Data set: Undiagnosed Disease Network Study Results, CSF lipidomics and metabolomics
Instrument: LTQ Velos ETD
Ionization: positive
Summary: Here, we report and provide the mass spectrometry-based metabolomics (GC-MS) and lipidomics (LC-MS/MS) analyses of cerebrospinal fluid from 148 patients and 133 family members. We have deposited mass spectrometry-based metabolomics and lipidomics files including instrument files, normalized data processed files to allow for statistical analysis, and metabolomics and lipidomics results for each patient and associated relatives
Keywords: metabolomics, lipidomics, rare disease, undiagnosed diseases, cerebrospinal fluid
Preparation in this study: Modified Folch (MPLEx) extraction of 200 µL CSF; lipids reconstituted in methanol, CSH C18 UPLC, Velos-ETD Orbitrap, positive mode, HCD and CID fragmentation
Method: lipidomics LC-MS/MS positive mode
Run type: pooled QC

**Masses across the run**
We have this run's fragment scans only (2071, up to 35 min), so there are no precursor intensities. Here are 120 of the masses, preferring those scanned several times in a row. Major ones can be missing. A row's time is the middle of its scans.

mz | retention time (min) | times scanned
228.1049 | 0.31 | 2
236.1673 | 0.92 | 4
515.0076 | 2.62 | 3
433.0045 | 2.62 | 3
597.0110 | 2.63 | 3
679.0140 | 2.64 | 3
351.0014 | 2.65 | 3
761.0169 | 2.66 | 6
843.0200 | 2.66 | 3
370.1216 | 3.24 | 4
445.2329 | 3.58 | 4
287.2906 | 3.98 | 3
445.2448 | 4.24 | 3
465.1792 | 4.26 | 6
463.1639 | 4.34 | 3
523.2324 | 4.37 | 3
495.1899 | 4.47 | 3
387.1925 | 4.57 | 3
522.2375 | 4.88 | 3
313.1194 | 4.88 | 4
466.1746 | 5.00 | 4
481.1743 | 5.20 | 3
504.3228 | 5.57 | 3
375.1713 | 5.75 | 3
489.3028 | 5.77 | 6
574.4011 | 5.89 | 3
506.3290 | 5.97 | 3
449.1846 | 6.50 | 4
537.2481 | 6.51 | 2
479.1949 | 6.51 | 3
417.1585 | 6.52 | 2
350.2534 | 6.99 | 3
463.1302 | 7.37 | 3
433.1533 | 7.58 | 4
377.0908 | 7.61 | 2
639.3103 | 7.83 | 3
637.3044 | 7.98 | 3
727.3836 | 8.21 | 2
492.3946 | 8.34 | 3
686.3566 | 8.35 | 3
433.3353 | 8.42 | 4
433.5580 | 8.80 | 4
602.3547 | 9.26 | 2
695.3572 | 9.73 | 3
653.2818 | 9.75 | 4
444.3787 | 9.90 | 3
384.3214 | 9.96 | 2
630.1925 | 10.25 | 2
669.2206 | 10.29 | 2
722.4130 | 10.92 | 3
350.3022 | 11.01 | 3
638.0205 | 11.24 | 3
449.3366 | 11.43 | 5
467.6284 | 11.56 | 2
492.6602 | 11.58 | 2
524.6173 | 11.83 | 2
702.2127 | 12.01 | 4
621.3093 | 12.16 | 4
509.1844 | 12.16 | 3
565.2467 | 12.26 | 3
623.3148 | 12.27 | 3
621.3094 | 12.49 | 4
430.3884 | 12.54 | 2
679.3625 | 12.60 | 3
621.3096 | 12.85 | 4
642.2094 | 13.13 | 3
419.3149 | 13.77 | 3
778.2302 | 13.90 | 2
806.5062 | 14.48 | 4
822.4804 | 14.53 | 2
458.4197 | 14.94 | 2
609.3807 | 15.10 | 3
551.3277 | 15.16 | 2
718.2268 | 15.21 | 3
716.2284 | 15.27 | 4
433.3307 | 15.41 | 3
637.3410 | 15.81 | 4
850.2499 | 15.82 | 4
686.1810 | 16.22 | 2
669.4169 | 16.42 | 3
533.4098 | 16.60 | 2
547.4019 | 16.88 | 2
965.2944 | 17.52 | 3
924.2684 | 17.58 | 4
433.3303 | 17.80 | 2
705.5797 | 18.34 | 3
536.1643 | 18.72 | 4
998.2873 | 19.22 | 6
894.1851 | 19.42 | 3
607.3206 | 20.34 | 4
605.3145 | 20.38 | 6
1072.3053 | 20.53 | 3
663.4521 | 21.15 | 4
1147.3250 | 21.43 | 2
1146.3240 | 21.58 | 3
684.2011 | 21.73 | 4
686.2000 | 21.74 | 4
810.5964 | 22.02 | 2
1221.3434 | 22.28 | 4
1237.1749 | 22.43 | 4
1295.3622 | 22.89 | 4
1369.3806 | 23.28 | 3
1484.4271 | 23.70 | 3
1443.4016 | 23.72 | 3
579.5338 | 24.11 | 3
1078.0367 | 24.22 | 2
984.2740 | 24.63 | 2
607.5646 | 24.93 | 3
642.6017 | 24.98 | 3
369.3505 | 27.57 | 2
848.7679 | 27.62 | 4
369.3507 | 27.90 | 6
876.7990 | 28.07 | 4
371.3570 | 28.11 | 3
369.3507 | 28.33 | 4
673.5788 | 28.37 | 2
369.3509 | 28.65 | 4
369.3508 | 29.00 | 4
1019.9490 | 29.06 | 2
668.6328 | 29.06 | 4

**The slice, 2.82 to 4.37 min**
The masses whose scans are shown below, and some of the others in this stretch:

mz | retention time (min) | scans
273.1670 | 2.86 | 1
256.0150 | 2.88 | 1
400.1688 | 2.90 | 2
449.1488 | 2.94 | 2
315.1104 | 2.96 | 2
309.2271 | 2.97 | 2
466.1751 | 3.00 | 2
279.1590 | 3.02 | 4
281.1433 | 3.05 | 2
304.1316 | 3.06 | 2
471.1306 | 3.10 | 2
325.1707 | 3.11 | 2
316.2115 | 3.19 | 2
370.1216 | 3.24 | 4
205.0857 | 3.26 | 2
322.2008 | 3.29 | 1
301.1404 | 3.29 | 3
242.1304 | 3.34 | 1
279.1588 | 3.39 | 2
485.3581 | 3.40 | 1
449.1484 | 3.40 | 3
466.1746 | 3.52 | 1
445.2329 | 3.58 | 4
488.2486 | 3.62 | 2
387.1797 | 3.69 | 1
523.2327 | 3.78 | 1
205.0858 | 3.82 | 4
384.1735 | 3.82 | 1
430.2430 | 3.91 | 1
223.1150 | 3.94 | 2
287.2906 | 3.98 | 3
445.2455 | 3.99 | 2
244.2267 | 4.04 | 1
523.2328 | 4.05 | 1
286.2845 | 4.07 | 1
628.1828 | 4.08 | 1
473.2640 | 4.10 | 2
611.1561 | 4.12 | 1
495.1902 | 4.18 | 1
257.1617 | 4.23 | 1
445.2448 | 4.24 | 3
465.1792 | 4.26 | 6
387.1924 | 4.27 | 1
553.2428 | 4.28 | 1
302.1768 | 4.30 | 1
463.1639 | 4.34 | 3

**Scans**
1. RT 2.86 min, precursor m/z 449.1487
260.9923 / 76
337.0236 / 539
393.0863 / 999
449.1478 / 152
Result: Mass differences fit C4H8 to 393.0863. Tentative formulas, best first: C19H31O8P2+ 0.15.

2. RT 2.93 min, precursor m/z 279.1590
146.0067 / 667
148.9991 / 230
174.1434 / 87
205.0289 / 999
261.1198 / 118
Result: Best ion formula, uncertain: C16H23O4+. This scan alone may not settle the call. Some main peaks are unassigned, so the spectrum may be mixed.

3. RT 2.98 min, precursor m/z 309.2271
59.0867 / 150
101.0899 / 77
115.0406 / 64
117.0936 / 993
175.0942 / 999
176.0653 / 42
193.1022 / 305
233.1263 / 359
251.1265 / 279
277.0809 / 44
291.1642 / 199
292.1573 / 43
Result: Best ion formula, uncertain: C15H33O6+. This scan alone may not settle the call. Some main peaks are unassigned, so the spectrum may be mixed.

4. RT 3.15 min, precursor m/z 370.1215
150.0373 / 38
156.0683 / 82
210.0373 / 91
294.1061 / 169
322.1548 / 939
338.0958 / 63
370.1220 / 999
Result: Ion C19H20N3O3S+; neutral C19H19N3O3S, RDBE 12; structure open.
Peak assignments: 370.1220 C19H20N3O3S+ (precursor) | 338.0958 C18H16N3O2S+ (CH4O lost) | 322.1548 C19H20N3O2+ (OS lost) | 294.1061 C17H16N3S+ (C2H4O3 lost) | 210.0373 C13H8NS+ | 150.0373 C8H8NS+

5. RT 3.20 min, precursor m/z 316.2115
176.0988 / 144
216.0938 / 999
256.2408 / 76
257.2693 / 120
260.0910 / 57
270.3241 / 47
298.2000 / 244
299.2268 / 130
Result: Ion formula C16H30NO5+; adduct and structure open. This scan alone may not settle the call. Some main peaks are unassigned, so the spectrum may be mixed.

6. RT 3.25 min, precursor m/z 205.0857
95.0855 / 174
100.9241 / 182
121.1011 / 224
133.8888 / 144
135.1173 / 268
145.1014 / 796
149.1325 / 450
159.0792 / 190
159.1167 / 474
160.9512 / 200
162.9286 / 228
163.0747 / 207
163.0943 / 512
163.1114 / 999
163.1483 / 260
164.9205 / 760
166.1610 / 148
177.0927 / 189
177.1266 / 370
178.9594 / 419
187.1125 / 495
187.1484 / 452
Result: Ion formula C12H13O3+; adduct and structure open. This scan alone may not settle the call.

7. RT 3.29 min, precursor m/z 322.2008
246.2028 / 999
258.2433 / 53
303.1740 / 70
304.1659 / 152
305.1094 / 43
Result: Best ion formula, uncertain: C18H28NO4+. This scan alone may not settle the call. Some main peaks are unassigned, so the spectrum may be mixed.

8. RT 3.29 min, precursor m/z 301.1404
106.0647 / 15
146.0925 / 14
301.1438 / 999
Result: Ion formula C16H22NaO4+; adduct and structure open. Another ion of the same compound would help confirm this.

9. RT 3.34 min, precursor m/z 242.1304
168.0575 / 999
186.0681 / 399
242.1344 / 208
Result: [M+H]+ of C13H20ClNO, probably threo-Dihydrobupropion, CC(NC(C)(C)C)C(O)c1cccc(Cl)c1. Likely class: Benzene and substituted derivatives.
Candidates for C13H20ClNO [M+H]+, with the chance of each: threo-Dihydrobupropion, CC(NC(C)(C)C)C(O)c1cccc(Cl)c1 78% | something else 22%
Peak assignments: 186.0681 C9H13ClNO+ (C4H8 lost) | 168.0575 C9H11ClN+ (C4H10O lost)

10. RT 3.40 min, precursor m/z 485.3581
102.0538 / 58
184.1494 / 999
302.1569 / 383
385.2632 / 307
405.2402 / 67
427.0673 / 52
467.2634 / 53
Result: Best ion formula, uncertain: C26H49N2O6+. This scan alone may not settle the call. Some main peaks are unassigned, so the spectrum may be mixed.

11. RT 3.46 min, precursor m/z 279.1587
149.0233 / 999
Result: [M+H]+ of C16H22O4; a weak lead is Dibutyl phthalate, CCCCOC(=O)c1ccccc1C(=O)OCCCC or something close to it. Likely class: Benzene and substituted derivatives.
Candidates for C16H22O4 [M+H]+, with the chance of each: Dibutyl phthalate, CCCCOC(=O)c1ccccc1C(=O)OCCCC 39% | Diisobutyl phthalate, CC(C)COC(=O)c1ccccc1C(=O)OCC(C)C 6% | Octyl hydrogen phthalate, CCCCCCCCOC(=O)c1ccccc1C(=O)O 5% | Butyl isobutyl phthalate, CCCCOC(=O)c1ccccc1C(=O)OCC(C)C 3% | something else 47%
Peak assignments: 149.0233 C8H5O3+

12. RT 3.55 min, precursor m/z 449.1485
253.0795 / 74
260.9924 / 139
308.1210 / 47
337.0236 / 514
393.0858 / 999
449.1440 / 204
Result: Mass differences fit C4H8 to 393.0858. Tentative formulas, best first: C20H25N4O6S+ 0.51. If right, neutral C20H24N4O6S, [M+H]+. Assuming C20H25N4O6S+: fragments: 393.0858 C16H17N4O6S+, 337.0236 C12H9N4O6S+, 308.1210 C18H18N3S+, 260.9924 C6H5N4O6S+, 253.0795 C15H13N2S+.

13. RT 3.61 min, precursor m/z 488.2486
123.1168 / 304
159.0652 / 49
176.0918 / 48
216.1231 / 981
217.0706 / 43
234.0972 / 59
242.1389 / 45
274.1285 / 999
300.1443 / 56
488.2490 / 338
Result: Best ion formula, uncertain: C23H38NO10+.
Peak assignments: 488.2490 C23H38NO10+ (precursor) | 300.1443 C14H22NO6+ | 274.1285 C12H20NO6+ | 242.1389 C12H20NO4+ | 234.0972 C9H16NO6+ | 217.0706 C9H13O6+ | 216.1231 C10H18NO4+ | 176.0918 C7H14NO4+ | 159.0652 C7H11O4+ | 123.1168 C9H15+

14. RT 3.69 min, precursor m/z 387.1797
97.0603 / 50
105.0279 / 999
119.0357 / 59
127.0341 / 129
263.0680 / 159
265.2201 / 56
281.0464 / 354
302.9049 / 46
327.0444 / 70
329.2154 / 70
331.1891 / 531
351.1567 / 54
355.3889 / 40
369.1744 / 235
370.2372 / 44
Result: Best ion formula, uncertain: C22H27O6+. This scan alone may not settle the call. Some main peaks are unassigned, so the spectrum may be mixed.

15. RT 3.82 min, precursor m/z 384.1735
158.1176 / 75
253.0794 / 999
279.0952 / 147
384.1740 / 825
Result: Quetiapine, OCCOCCN1CCN(C2=Nc3ccccc3Sc3ccccc32)CC1; C21H25N3O2S, [M+H]+. No standard was run. Likely class: Benzothiazepines.
Candidates for C21H25N3O2S [M+H]+, with the chance of each: Quetiapine, OCCOCCN1CCN(C2=Nc3ccccc3Sc3ccccc32)CC1 93% | something else 7%
Peak assignments: 384.1740 C21H26N3O2S+ (precursor) | 279.0952 C17H15N2S+ | 253.0794 C15H13N2S+ | 158.1176 C8H16NO2+

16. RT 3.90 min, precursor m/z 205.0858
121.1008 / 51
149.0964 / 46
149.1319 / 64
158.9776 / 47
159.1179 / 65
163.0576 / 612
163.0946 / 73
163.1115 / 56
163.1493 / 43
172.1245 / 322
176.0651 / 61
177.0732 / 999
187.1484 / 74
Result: Best ion formula, uncertain: C12H13O3+. This scan alone may not settle the call.

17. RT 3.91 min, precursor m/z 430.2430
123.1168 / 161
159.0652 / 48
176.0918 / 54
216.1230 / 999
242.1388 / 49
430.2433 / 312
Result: [M+H]+ of C21H35NO8, probably COC(=O)CCC(=O)OCCN1C(C)(C)CC(OC(=O)CCC(=O)OC)CC1(C)C. Likely class: Carboxylic acids and derivatives.
Candidates for C21H35NO8 [M+H]+, with the chance of each: COC(=O)CCC(=O)OCCN1C(C)(C)CC(OC(=O)CCC(=O)OC)CC1(C)C 76% | something else 24%
Peak assignments: 430.2433 C21H36NO8+ (precursor) | 242.1388 C12H20NO4+ | 216.1230 C10H18NO4+ | 176.0918 C7H14NO4+ | 159.0652 C7H11O4+ | 123.1168 C9H15+

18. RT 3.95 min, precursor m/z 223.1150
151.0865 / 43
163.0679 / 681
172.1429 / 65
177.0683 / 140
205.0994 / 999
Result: Ion formula C13H19OS+; adduct and structure open. This scan alone may not settle the call. Some main peaks are unassigned, so the spectrum may be mixed.

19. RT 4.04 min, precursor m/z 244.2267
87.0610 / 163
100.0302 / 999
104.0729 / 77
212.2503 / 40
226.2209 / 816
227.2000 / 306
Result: Ion formula C14H30NO2+; adduct and structure open.

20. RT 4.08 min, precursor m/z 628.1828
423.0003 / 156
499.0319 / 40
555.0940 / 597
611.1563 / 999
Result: Mass differences fit NH3 to 611.1563. Tentative formulas, best first: C22H34N3O18+ 0.45; C25H35NNaO16+ 0.36; C20H39NO19P+ 0.09.

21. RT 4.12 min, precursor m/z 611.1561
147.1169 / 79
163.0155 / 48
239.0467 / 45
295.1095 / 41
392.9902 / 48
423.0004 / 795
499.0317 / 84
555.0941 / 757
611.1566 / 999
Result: Mass differences fit C4H8 to 555.0941. By mass alone: 147.1169 C11H15+.

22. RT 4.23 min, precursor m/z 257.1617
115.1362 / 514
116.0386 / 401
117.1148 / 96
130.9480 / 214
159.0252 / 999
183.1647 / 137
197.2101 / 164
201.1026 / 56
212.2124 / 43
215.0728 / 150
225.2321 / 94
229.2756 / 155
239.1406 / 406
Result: Best ion formula, uncertain: C14H22N2NaO+. Another ion of the same compound would help confirm this. Some main peaks are unassigned, so the spectrum may be mixed.

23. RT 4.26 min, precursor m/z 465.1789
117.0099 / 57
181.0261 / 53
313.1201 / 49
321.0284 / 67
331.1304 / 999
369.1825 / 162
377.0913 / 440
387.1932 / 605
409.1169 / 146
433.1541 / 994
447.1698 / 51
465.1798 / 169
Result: Mass differences fit CH4O to 433.1541, C4H8 to 409.1169. Tentative formulas, best first: C20H35O8P2+ 0.80. If right, neutral C20H34O8P2, [M+H]+. Assuming C20H35O8P2+: peaks explained: 447.1698 C20H33O7P2+, 433.1541 C19H31O7P2+, 409.1169 C16H27O8P2+, 377.0913 C15H23O7P2+, 369.1825 C19H30O5P+, 321.0284 C11H15O7P2+, 313.1201 C15H22O5P+, 181.0261 C5H10O5P+.

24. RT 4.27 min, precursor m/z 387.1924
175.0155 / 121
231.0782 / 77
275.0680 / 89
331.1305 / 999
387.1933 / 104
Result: Mass differences fit C4H8 to 331.1305. Tentative formulas, best first: C19H32O6P+ 0.60; C24H28NaO3+ 0.09. Assuming C19H32O6P+: fragments: 331.1305 C15H24O6P+, 275.0680 C11H16O6P+, 231.0782 C10H16O4P+, 175.0155 C6H8O4P+.

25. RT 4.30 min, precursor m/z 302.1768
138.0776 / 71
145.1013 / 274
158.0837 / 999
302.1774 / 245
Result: Ion C16H21FN5+, likely [M+H]+ of C16H20FN5; structure open.
Candidates for C16H20FN5 [M+H]+, with the chance of each: Indaziflam, Cc1ccc2c(c1)C(Nc1nc(N)nc(C(C)F)n1)C(C)C2 31% | something else 69%
Peak assignments: 302.1774 C16H21FN5+ (precursor) | 158.0837 C5H9FN5+ | 145.1013 C11H13+ | 138.0776 C5H8N5+

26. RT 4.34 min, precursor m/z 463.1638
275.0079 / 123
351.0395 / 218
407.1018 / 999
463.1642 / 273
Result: Mass differences fit C4H8 to 407.1018. Tentative formulas, best first: C29H23N2O4+ 0.43.

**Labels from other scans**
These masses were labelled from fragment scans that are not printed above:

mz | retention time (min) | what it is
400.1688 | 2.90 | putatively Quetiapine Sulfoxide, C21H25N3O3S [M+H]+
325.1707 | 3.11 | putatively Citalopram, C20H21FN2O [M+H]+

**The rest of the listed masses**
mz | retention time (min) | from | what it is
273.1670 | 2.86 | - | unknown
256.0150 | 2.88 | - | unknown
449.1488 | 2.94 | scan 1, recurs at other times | unknown (perhaps background, or a peak's tail)
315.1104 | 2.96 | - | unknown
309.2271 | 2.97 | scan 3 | tentatively C15H33O6+ (the spectrum may be mixed)
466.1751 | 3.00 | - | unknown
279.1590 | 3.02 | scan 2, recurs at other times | tentatively C16H23O4+ (the spectrum may be mixed) (perhaps background, or a peak's tail)
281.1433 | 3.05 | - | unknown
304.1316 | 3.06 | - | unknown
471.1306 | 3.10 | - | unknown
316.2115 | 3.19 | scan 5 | probably C16H30NO5+ (the spectrum may be mixed)
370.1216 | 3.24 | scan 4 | C19H20N3O3S+
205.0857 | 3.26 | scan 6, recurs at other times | probably C12H13O3+ (perhaps background, or a peak's tail)
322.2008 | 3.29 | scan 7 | tentatively C18H28NO4+ (the spectrum may be mixed)
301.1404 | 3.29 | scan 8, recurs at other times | probably C16H22NaO4+ (perhaps background, or a peak's tail)
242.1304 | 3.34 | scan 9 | likely threo-Dihydrobupropion, C13H20ClNO [M+H]+
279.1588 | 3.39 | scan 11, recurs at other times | tentatively Dibutyl phthalate or an isomer, C16H22O4 [M+H]+, usually a lab contaminant (perhaps background, or a peak's tail)
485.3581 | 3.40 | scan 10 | tentatively C26H49N2O6+ (the spectrum may be mixed)
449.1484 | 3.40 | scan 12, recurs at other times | unknown (perhaps background, or a peak's tail)
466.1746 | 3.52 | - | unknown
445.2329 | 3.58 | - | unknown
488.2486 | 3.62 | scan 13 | tentatively C23H38NO10+
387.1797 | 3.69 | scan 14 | tentatively C22H27O6+ (the spectrum may be mixed)
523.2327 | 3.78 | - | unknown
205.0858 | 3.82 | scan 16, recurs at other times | tentatively C12H13O3+ (perhaps background, or a peak's tail)
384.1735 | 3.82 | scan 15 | Quetiapine, C21H25N3O2S [M+H]+
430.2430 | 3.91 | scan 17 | likely COC(=O)CCC(=O)OCCN1C(C)(C)CC(OC(=O)CCC(=O)OC)CC1(C)C, C21H35NO8 [M+H]+, usually a lab contaminant
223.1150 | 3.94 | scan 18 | probably C13H19OS+ (the spectrum may be mixed)
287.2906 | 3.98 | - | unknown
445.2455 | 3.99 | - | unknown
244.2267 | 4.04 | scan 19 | probably C14H30NO2+
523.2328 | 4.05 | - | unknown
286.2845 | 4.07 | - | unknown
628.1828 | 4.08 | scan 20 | unknown
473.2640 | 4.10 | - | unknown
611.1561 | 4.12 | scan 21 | unknown
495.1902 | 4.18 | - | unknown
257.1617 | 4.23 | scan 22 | tentatively C14H22N2NaO+ (the spectrum may be mixed)
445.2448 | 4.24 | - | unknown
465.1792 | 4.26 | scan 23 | unknown
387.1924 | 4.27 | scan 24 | unknown
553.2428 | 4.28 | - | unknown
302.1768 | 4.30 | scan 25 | probably C16H20FN5 [M+H]+
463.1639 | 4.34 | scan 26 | unknown